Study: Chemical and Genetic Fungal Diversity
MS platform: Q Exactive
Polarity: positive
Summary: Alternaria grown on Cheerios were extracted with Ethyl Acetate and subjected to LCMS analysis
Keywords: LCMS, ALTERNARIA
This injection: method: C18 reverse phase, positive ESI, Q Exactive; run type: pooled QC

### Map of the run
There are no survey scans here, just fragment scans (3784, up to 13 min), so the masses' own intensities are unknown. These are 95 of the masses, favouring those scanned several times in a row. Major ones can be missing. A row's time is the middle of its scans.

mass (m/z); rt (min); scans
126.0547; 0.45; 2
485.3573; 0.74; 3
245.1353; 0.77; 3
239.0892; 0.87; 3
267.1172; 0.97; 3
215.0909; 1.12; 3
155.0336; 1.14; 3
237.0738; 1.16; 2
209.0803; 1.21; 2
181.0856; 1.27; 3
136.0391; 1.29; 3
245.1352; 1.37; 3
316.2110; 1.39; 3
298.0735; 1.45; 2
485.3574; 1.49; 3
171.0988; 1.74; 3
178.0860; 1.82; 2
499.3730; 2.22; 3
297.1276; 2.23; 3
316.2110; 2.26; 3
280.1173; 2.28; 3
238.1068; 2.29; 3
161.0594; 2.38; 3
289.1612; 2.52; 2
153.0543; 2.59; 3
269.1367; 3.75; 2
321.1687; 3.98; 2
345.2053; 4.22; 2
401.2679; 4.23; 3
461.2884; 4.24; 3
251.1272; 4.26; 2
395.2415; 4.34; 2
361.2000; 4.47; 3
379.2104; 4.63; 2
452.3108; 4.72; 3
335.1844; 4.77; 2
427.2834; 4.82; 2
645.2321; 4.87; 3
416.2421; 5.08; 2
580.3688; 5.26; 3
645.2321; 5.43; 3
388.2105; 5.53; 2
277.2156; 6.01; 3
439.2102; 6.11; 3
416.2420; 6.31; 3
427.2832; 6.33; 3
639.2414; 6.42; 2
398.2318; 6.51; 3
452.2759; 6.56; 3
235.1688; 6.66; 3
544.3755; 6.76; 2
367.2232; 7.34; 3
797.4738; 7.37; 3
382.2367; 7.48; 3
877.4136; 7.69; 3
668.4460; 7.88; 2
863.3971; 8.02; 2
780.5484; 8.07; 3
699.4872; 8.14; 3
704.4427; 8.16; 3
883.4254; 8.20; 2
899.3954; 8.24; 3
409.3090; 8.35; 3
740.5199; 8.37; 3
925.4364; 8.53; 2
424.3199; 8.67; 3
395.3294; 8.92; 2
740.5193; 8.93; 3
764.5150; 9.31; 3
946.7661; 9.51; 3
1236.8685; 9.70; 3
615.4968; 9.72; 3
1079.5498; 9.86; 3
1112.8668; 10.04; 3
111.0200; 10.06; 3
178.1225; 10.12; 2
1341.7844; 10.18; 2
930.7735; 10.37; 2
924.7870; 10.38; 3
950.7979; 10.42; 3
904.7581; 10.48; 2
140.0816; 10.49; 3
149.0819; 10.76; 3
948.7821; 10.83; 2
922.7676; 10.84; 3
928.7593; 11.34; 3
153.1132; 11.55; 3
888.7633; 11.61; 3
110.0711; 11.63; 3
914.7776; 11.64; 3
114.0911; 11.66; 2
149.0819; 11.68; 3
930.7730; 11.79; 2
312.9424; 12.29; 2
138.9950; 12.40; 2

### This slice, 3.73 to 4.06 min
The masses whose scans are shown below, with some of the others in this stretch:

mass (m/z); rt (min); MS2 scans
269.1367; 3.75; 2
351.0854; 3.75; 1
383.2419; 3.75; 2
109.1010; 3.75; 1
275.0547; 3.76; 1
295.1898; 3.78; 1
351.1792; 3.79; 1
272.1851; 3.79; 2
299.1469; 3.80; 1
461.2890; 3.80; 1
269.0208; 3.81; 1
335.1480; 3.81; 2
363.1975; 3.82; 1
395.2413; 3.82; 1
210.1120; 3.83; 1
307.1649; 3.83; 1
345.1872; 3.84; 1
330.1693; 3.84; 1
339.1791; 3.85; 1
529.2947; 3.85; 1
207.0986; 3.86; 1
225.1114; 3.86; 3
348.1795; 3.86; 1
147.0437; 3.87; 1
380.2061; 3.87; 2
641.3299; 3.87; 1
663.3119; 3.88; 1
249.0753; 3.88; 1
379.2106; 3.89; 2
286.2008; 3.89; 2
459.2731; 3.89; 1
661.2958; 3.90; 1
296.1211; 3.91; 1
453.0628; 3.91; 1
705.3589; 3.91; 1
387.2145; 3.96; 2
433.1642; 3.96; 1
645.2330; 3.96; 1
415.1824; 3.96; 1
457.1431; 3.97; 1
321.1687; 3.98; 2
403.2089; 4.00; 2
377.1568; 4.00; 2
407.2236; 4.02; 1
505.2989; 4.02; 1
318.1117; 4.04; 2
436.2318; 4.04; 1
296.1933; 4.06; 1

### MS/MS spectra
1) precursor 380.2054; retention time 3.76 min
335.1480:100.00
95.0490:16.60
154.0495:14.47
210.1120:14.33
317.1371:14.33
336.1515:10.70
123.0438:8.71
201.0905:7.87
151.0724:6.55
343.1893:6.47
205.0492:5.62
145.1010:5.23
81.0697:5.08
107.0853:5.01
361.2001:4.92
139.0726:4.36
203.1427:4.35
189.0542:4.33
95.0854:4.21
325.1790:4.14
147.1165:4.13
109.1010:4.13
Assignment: Ion C20H30NO6+, likely [M+NH4]+ of C20H26O6; structure open. A better scan would help confirm this.
Annotated peaks: 335.1480 C18H23O6+ (loss of C2H7N) | 317.1371 C18H21O5+ | 210.1120 C11H16NO3+ | 205.0492 C11H9O4+ | 203.1427 C14H19O+ | 201.0905 C13H13O2+ | 189.0542 C11H9O3+ | 154.0495 C7H8NO3+ | 147.1165 C11H15+ | 145.1010 C11H13+ | 123.0438 C7H7O2+ | 109.1010 C8H13+ | 107.0853 C8H11+ | 95.0854 C7H11+ | 95.0490 C6H7O+ | 81.0697 C6H9+

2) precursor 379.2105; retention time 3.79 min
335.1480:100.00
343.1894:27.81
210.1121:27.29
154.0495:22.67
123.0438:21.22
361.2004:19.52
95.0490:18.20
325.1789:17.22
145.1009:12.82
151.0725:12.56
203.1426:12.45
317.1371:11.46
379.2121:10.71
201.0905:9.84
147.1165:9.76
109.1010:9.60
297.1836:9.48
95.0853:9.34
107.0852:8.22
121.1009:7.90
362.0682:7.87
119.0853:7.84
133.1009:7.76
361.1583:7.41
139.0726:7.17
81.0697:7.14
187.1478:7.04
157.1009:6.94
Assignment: Ion C21H31O6+, likely [M+H]+ of C21H30O6; structure open.
Annotated peaks: 379.2121 precursor | 361.2004 C21H29O5+ (loss of H2O) | 343.1894 C21H27O4+ (loss of 2 H2O) | 335.1480 C18H23O6+ (loss of C3H8) | 325.1789 C21H25O3+ (loss of 3 H2O) | 317.1371 C18H21O5+ | 297.1836 C20H25O2+ | 203.1426 C14H19O+ | 201.0905 C13H13O2+ | 187.1478 C14H19+ | 157.1009 C12H13+ | 147.1165 C11H15+ | 145.1009 C11H13+ | 133.1009 C10H13+ | 123.0438 C7H7O2+ | 121.1009 C9H13+ | 119.0853 C9H11+ | 109.1010 C8H13+ | 107.0852 C8H11+ | 95.0853 C7H11+ | 95.0490 C6H7O+ | 81.0697 C6H9+

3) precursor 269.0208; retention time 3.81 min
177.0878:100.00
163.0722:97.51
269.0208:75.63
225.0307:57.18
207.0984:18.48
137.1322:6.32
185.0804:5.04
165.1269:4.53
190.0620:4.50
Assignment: Mass differences fit CO2 to 225.0307.

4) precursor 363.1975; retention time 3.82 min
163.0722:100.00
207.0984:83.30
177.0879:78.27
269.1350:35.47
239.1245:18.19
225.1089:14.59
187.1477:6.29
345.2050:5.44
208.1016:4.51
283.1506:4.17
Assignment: Ion C13H27N6O6+, likely [M+H]+ of C13H26N6O6; structure open. Class: Organonitrogen compounds.
Annotated peaks: 283.1506 C11H19N6O3+ | 269.1350 C10H17N6O3+ | 177.0879 C7H9N6+ | 163.0722 C6H7N6+
Candidates for C13H26N6O6 [M+H]+, with the chance of each: 0.46 COCN(CO)c1nc(N(CO)COC)nc(N(COC)COC)n1 | 0.23 COCN(COC)c1nc(N(CO)CO)nc(N(COC)COC)n1 | 0.31 none of these

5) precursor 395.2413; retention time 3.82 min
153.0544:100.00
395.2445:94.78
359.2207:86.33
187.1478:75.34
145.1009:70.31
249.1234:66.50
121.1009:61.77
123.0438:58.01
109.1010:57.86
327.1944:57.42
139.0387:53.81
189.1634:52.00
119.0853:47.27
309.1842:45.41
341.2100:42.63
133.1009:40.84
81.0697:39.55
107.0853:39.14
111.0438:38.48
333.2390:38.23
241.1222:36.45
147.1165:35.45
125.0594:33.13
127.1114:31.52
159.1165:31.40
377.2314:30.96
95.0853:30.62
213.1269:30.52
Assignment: Tentative formulas, best first: C22H35O6+ 0.88. Under C22H35O6+: fragments: 377.2314 C22H33O5+, 359.2207 C22H31O4+, 341.2100 C22H29O3+, 327.1944 C21H27O3+, 309.1842 C21H25O2+, 213.1269 C15H17O+, 189.1634 C14H21+, 187.1478 C14H19+, 159.1165 C12H15+, 153.0544 C8H9O3+, 147.1165 C11H15+, 145.1009 C11H13+, 139.0387 C7H7O3+, 133.1009 C10H13+, 127.1114 C8H15O+, 125.0594 C7H9O2+, 123.0438 C7H7O2+, 121.1009 C9H13+, 119.0853 C9H11+, 111.0438 C6H7O2+, 109.1010 C8H13+, 107.0853 C8H11+, 95.0853 C7H11+, 81.0697 C6H9+. Mass differences fit H2O to 377.2314, 2 H2O to 359.2207, 3 H2O to 341.2100.

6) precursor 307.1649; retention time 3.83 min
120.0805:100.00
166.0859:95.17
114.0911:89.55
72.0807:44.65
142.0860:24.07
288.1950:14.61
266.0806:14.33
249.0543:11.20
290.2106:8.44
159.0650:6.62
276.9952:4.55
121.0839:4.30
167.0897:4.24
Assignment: Tentatively Acetyl-valyl-phenylalanine, CC(=O)NC(C(=O)NC(Cc1ccccc1)C(=O)O)C(C)C or a related isomer (C16H22N2O4, [M+H]+). Class: Carboxylic acids and derivatives.
Annotated peaks: 166.0859 C9H12NO2+ | 159.0650 C7H11O4+ | 142.0860 C7H12NO2+ | 120.0805 C8H10N+ | 114.0911 C6H12NO+ | 72.0807 C4H10N+

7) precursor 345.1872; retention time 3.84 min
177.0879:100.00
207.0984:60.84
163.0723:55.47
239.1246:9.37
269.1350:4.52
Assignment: Appears at about the same time as scan 4, and together they fit one molecule, C13H26N6O6, as [M+H]+ there and [M+H-H2O]+ here. Going by this scan only: Ion formula probably C15H30NaO7+. This ion alone may not settle the call.
Annotated peaks: 269.1350 C12H22NaO5+ (loss of C3H8O2) | 239.1246 C11H20NaO4+

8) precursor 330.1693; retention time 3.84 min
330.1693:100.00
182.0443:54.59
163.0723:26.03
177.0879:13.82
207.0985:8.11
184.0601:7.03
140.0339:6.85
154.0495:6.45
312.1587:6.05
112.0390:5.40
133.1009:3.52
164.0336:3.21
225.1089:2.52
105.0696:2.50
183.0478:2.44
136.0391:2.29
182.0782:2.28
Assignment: Ion C19H24NO4+, likely [M+H]+ of C19H23NO4; structure open.
Annotated peaks: 330.1693 precursor | 312.1587 C19H22NO3+ (loss of H2O) | 184.0601 C8H10NO4+ | 182.0443 C8H8NO4+ | 164.0336 C8H6NO3+ | 154.0495 C7H8NO3+ | 140.0339 C6H6NO3+ | 136.0391 C7H6NO2+ | 133.1009 C10H13+ | 112.0390 C5H6NO2+ | 105.0696 C8H9+

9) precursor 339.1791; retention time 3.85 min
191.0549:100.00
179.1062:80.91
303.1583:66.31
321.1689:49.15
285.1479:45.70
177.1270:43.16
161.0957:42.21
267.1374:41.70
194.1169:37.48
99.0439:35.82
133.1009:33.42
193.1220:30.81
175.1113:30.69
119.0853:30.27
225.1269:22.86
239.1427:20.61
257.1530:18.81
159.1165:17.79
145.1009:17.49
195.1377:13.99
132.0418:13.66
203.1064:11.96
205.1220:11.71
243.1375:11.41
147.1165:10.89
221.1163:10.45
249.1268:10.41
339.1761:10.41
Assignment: The ion is C18H27O6+.
Annotated peaks: 339.1761 precursor | 321.1689 C18H25O5+ (loss of H2O) | 303.1583 C18H23O4+ (loss of 2 H2O) | 285.1479 C18H21O3+ (loss of 3 H2O) | 267.1374 C18H19O2+ | 257.1530 C17H21O2+ | 249.1268 C18H17O+ | 243.1375 C16H19O2+ | 239.1427 C17H19O+ | 225.1269 C16H17O+ | 221.1163 C13H17O3+ | 205.1220 C13H17O2+ | 203.1064 C13H15O2+ | 195.1377 C12H19O2+ | 193.1220 C12H17O2+ | 191.0549 C7H11O6+ | 179.1062 C11H15O2+ | 177.1270 C12H17O+ | 175.1113 C12H15O+ | 161.0957 C11H13O+ | 159.1165 C12H15+ | 147.1165 C11H15+ | 145.1009 C11H13+ | 133.1009 C10H13+ | 119.0853 C9H11+ | 99.0439 C5H7O2+

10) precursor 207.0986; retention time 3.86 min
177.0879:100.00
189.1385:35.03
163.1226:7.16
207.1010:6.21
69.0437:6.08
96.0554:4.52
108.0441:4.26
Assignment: Ion formula probably C10H16NaO3+. A better scan would help confirm this.
Annotated peaks: 207.1010 precursor | 177.0879 C9H14NaO2+ (loss of CH2O)

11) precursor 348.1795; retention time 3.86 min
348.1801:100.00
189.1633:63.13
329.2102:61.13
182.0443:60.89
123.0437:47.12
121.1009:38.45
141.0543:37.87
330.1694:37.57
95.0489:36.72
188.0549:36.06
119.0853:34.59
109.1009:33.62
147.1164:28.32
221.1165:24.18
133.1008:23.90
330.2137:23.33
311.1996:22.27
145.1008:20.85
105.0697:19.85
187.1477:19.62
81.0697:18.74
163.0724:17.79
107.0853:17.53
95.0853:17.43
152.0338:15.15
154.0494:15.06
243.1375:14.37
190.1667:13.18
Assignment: Ion C19H26NO5+, likely [M+H]+ of C19H25NO5; structure open.
Annotated peaks: 348.1801 precursor | 330.1694 C19H24NO4+ (loss of H2O) | 243.1375 C16H19O2+ | 221.1165 C13H17O3+ | 189.1633 C14H21+ | 188.0549 C7H10NO5+ | 187.1477 C14H19+ | 182.0443 C8H8NO4+ | 154.0494 C7H8NO3+ | 152.0338 C7H6NO3+ | 147.1164 C11H15+ | 145.1008 C11H13+ | 141.0543 C7H9O3+ | 133.1008 C10H13+ | 123.0437 C7H7O2+ | 121.1009 C9H13+ | 119.0853 C9H11+ | 109.1009 C8H13+ | 107.0853 C8H11+ | 105.0697 C8H9+ | 95.0853 C7H11+ | 95.0489 C6H7O+ | 81.0697 C6H9+

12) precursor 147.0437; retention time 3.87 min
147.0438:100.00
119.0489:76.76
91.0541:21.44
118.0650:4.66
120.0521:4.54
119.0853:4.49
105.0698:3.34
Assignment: The ion is C9H7O2+.
Annotated peaks: 147.0438 precursor | 119.0489 C8H7O+ (loss of CO) | 91.0541 C7H7+ (loss of C2O2)

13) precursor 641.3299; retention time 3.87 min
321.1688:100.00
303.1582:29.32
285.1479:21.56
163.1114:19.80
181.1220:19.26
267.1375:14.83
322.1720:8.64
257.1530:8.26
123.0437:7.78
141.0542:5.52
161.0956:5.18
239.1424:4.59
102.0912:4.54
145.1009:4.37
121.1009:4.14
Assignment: The ion is C36H49O10+.
Annotated peaks: 321.1688 C18H25O5+ | 303.1582 C18H23O4+ | 285.1479 C18H21O3+ | 267.1375 C18H19O2+ | 257.1530 C17H21O2+ | 239.1424 C17H19O+ | 181.1220 C11H17O2+ | 163.1114 C11H15O+ | 161.0956 C11H13O+ | 145.1009 C11H13+ | 141.0542 C7H9O3+ | 123.0437 C7H7O2+ | 121.1009 C9H13+

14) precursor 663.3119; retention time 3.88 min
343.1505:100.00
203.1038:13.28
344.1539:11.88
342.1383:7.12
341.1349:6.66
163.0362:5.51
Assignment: The ion is C36H48NaO10+.
Annotated peaks: 343.1505 C18H24NaO5+ | 341.1349 C18H22NaO5+ | 203.1038 C11H16NaO2+ | 163.0362 C7H8NaO3+

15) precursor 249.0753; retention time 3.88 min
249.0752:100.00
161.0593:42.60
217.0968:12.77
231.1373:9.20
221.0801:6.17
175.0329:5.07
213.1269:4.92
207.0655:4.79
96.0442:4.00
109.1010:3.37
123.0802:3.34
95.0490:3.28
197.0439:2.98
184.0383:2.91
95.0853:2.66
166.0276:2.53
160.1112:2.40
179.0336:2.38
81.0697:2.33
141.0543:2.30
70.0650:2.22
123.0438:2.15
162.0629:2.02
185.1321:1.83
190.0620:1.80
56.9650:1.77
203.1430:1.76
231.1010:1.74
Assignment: Ion formula probably C13H13O5+. A better scan would help confirm this.
Annotated peaks: 249.0752 precursor | 221.0801 C12H13O4+ (loss of CO) | 207.0655 C11H11O4+ (loss of C2H2O) | 197.0439 C9H9O5+ (loss of C4H4) | 179.0336 C9H7O4+ (loss of C4H6O) | 161.0593 C10H9O2+ (loss of C3H4O3) | 141.0543 C7H9O3+ | 123.0438 C7H7O2+ | 95.0490 C6H7O+ | 81.0697 C6H9+

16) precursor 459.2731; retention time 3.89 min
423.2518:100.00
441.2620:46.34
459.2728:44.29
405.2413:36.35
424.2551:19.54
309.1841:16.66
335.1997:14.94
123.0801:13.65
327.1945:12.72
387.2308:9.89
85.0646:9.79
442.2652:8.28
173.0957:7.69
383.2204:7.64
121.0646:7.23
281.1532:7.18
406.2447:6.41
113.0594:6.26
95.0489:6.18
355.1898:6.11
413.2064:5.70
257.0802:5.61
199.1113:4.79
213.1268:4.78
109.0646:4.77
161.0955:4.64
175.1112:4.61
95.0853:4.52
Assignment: Ion C27H39O6+, likely [M+H]+ of C27H38O6; structure open. Class: Steroids and steroid derivatives.
Annotated peaks: 459.2728 precursor | 441.2620 C27H37O5+ (loss of H2O) | 423.2518 C27H35O4+ (loss of 2 H2O) | 405.2413 C27H33O3+ (loss of 3 H2O) | 387.2308 C27H31O2+ | 383.2204 C24H31O4+ (loss of C3H8O2) | 355.1898 C22H27O4+ | 327.1945 C21H27O3+ | 309.1841 C21H25O2+ | 281.1532 C19H21O2+ | 257.0802 C15H13O4+ | 213.1268 C15H17O+ | 199.1113 C14H15O+ | 175.1112 C12H15O+ | 173.0957 C12H13O+ | 161.0955 C11H13O+ | 123.0801 C8H11O+ | 121.0646 C8H9O+ | 113.0594 C6H9O2+ | 109.0646 C7H9O+ | 95.0853 C7H11+ | 95.0489 C6H7O+ | 85.0646 C5H9O+

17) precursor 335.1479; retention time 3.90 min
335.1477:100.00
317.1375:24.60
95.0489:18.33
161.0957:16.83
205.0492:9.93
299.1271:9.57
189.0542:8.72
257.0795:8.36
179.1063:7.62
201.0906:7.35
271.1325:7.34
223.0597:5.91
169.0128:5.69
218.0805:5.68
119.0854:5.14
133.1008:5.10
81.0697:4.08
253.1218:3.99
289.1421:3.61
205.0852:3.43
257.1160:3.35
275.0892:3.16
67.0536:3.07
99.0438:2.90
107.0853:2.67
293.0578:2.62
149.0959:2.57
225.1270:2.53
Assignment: The ion is C18H23O6+.
Annotated peaks: 335.1477 precursor | 317.1375 C18H21O5+ (loss of H2O) | 299.1271 C18H19O4+ (loss of 2 H2O) | 289.1421 C17H21O4+ (loss of CH2O2) | 271.1325 C17H19O3+ (loss of CH2O2 + H2O) | 257.1160 C16H17O3+ (loss of C2H6O3) | 257.0795 C15H13O4+ | 253.1218 C17H17O2+ | 225.1270 C16H17O+ | 223.0597 C11H11O5+ | 205.0852 C12H13O3+ | 205.0492 C11H9O4+ | 201.0906 C13H13O2+ | 189.0542 C11H9O3+ | 179.1063 C11H15O2+ | 169.0128 C7H5O5+ | 161.0957 C11H13O+ | 149.0959 C10H13O+ | 133.1008 C10H13+ | 119.0854 C9H11+ | 107.0853 C8H11+ | 99.0438 C5H7O2+ | 95.0489 C6H7O+ | 81.0697 C6H9+ | 67.0536 C5H7+

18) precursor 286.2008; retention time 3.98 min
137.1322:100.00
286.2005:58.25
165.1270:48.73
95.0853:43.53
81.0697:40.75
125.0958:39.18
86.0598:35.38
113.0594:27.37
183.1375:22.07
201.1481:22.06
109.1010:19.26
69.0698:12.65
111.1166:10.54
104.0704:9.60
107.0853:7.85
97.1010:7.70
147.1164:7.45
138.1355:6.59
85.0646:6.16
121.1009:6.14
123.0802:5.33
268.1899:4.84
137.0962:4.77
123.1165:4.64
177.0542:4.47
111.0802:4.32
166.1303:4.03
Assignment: The ion is C15H28NO4+.
Annotated peaks: 286.2005 precursor | 268.1899 C15H26NO3+ (loss of H2O) | 201.1481 C11H21O3+ (loss of C4H7NO) | 183.1375 C11H19O2+ | 165.1270 C11H17O+ | 147.1164 C11H15+ | 137.1322 C10H17+ | 137.0962 C9H13O+ | 125.0958 C8H13O+ | 123.1165 C9H15+ | 123.0802 C8H11O+ | 121.1009 C9H13+ | 113.0594 C6H9O2+ | 111.1166 C8H15+ | 111.0802 C7H11O+ | 109.1010 C8H13+ | 107.0853 C8H11+ | 104.0704 C4H10NO2+ | 97.1010 C7H13+ | 95.0853 C7H11+ | 86.0598 C4H8NO+ | 85.0646 C5H9O+ | 81.0697 C6H9+ | 69.0698 C5H9+

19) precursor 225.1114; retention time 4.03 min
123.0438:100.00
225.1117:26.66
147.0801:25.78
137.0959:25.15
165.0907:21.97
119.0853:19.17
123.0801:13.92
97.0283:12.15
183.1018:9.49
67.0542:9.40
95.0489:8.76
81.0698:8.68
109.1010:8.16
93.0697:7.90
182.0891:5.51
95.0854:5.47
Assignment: Ion C12H17O4+, likely [M+H]+ of C12H16O4; structure open.
Annotated peaks: 225.1117 precursor | 183.1018 C10H15O3+ (loss of C2H2O) | 165.0907 C10H13O2+ (loss of C2H4O2) | 147.0801 C10H11O+ (loss of C2H6O3) | 137.0959 C9H13O+ (loss of C3H4O3) | 123.0801 C8H11O+ | 123.0438 C7H7O2+ | 119.0853 C9H11+ | 109.1010 C8H13+ | 97.0283 C5H5O2+ | 95.0854 C7H11+ | 95.0489 C6H7O+ | 93.0697 C7H9+ | 81.0698 C6H9+ | 67.0542 C5H7+

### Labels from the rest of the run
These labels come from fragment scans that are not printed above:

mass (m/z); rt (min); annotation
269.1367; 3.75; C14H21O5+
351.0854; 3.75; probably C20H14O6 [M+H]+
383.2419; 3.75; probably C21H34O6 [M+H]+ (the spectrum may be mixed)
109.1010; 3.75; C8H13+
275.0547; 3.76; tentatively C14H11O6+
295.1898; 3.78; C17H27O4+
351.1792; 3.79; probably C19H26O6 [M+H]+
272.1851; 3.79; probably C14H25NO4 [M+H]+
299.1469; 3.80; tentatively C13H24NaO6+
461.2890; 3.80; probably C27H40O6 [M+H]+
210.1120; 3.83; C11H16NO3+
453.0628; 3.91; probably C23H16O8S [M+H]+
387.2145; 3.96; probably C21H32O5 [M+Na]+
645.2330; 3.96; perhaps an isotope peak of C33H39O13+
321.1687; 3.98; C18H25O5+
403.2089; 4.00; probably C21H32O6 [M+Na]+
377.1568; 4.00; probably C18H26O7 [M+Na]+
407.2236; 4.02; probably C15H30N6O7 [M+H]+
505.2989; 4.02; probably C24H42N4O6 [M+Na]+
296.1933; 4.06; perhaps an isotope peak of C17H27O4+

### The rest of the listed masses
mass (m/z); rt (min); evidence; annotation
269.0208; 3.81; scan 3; unknown
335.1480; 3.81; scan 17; C18H23O6+
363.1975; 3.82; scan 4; probably C13H26N6O6 [M+H]+
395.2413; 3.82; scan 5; unknown
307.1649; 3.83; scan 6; tentatively Acetyl-valyl-phenylalanine or an isomer, C16H22N2O4 [M+H]+
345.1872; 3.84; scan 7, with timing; tentatively C15H30NaO7+, though it may just be [M+H-H2O]+ of the molecule that gives 363.1975 (C13H26N6O6)
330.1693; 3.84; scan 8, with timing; probably [M+H-H2O]+ of the molecule that gives 348.1795 (C19H25NO5)
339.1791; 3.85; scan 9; C18H27O6+
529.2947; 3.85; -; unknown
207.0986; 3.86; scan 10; tentatively C10H16NaO3+
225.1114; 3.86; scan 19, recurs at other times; probably C12H16O4 [M+H]+ (perhaps background, or a peak's tail)
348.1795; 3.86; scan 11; probably C19H25NO5 [M+H]+
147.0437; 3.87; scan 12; C9H7O2+
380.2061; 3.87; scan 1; probably C20H26O6 [M+NH4]+
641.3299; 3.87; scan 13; C36H49O10+
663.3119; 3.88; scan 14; C36H48NaO10+
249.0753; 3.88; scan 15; tentatively C13H13O5+
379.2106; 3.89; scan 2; probably C21H30O6 [M+H]+
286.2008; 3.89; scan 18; C15H28NO4+
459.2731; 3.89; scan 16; probably C27H38O6 [M+H]+
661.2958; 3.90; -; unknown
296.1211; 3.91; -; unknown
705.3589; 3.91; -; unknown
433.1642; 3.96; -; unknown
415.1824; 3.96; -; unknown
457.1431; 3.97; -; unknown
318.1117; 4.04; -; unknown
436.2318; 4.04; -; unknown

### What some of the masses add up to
- At 3.86 min, 2 masses probably come from one molecule, C19H25NO5: 348.1795 [M+H]+ and 330.1693 [M+H-H2O]+.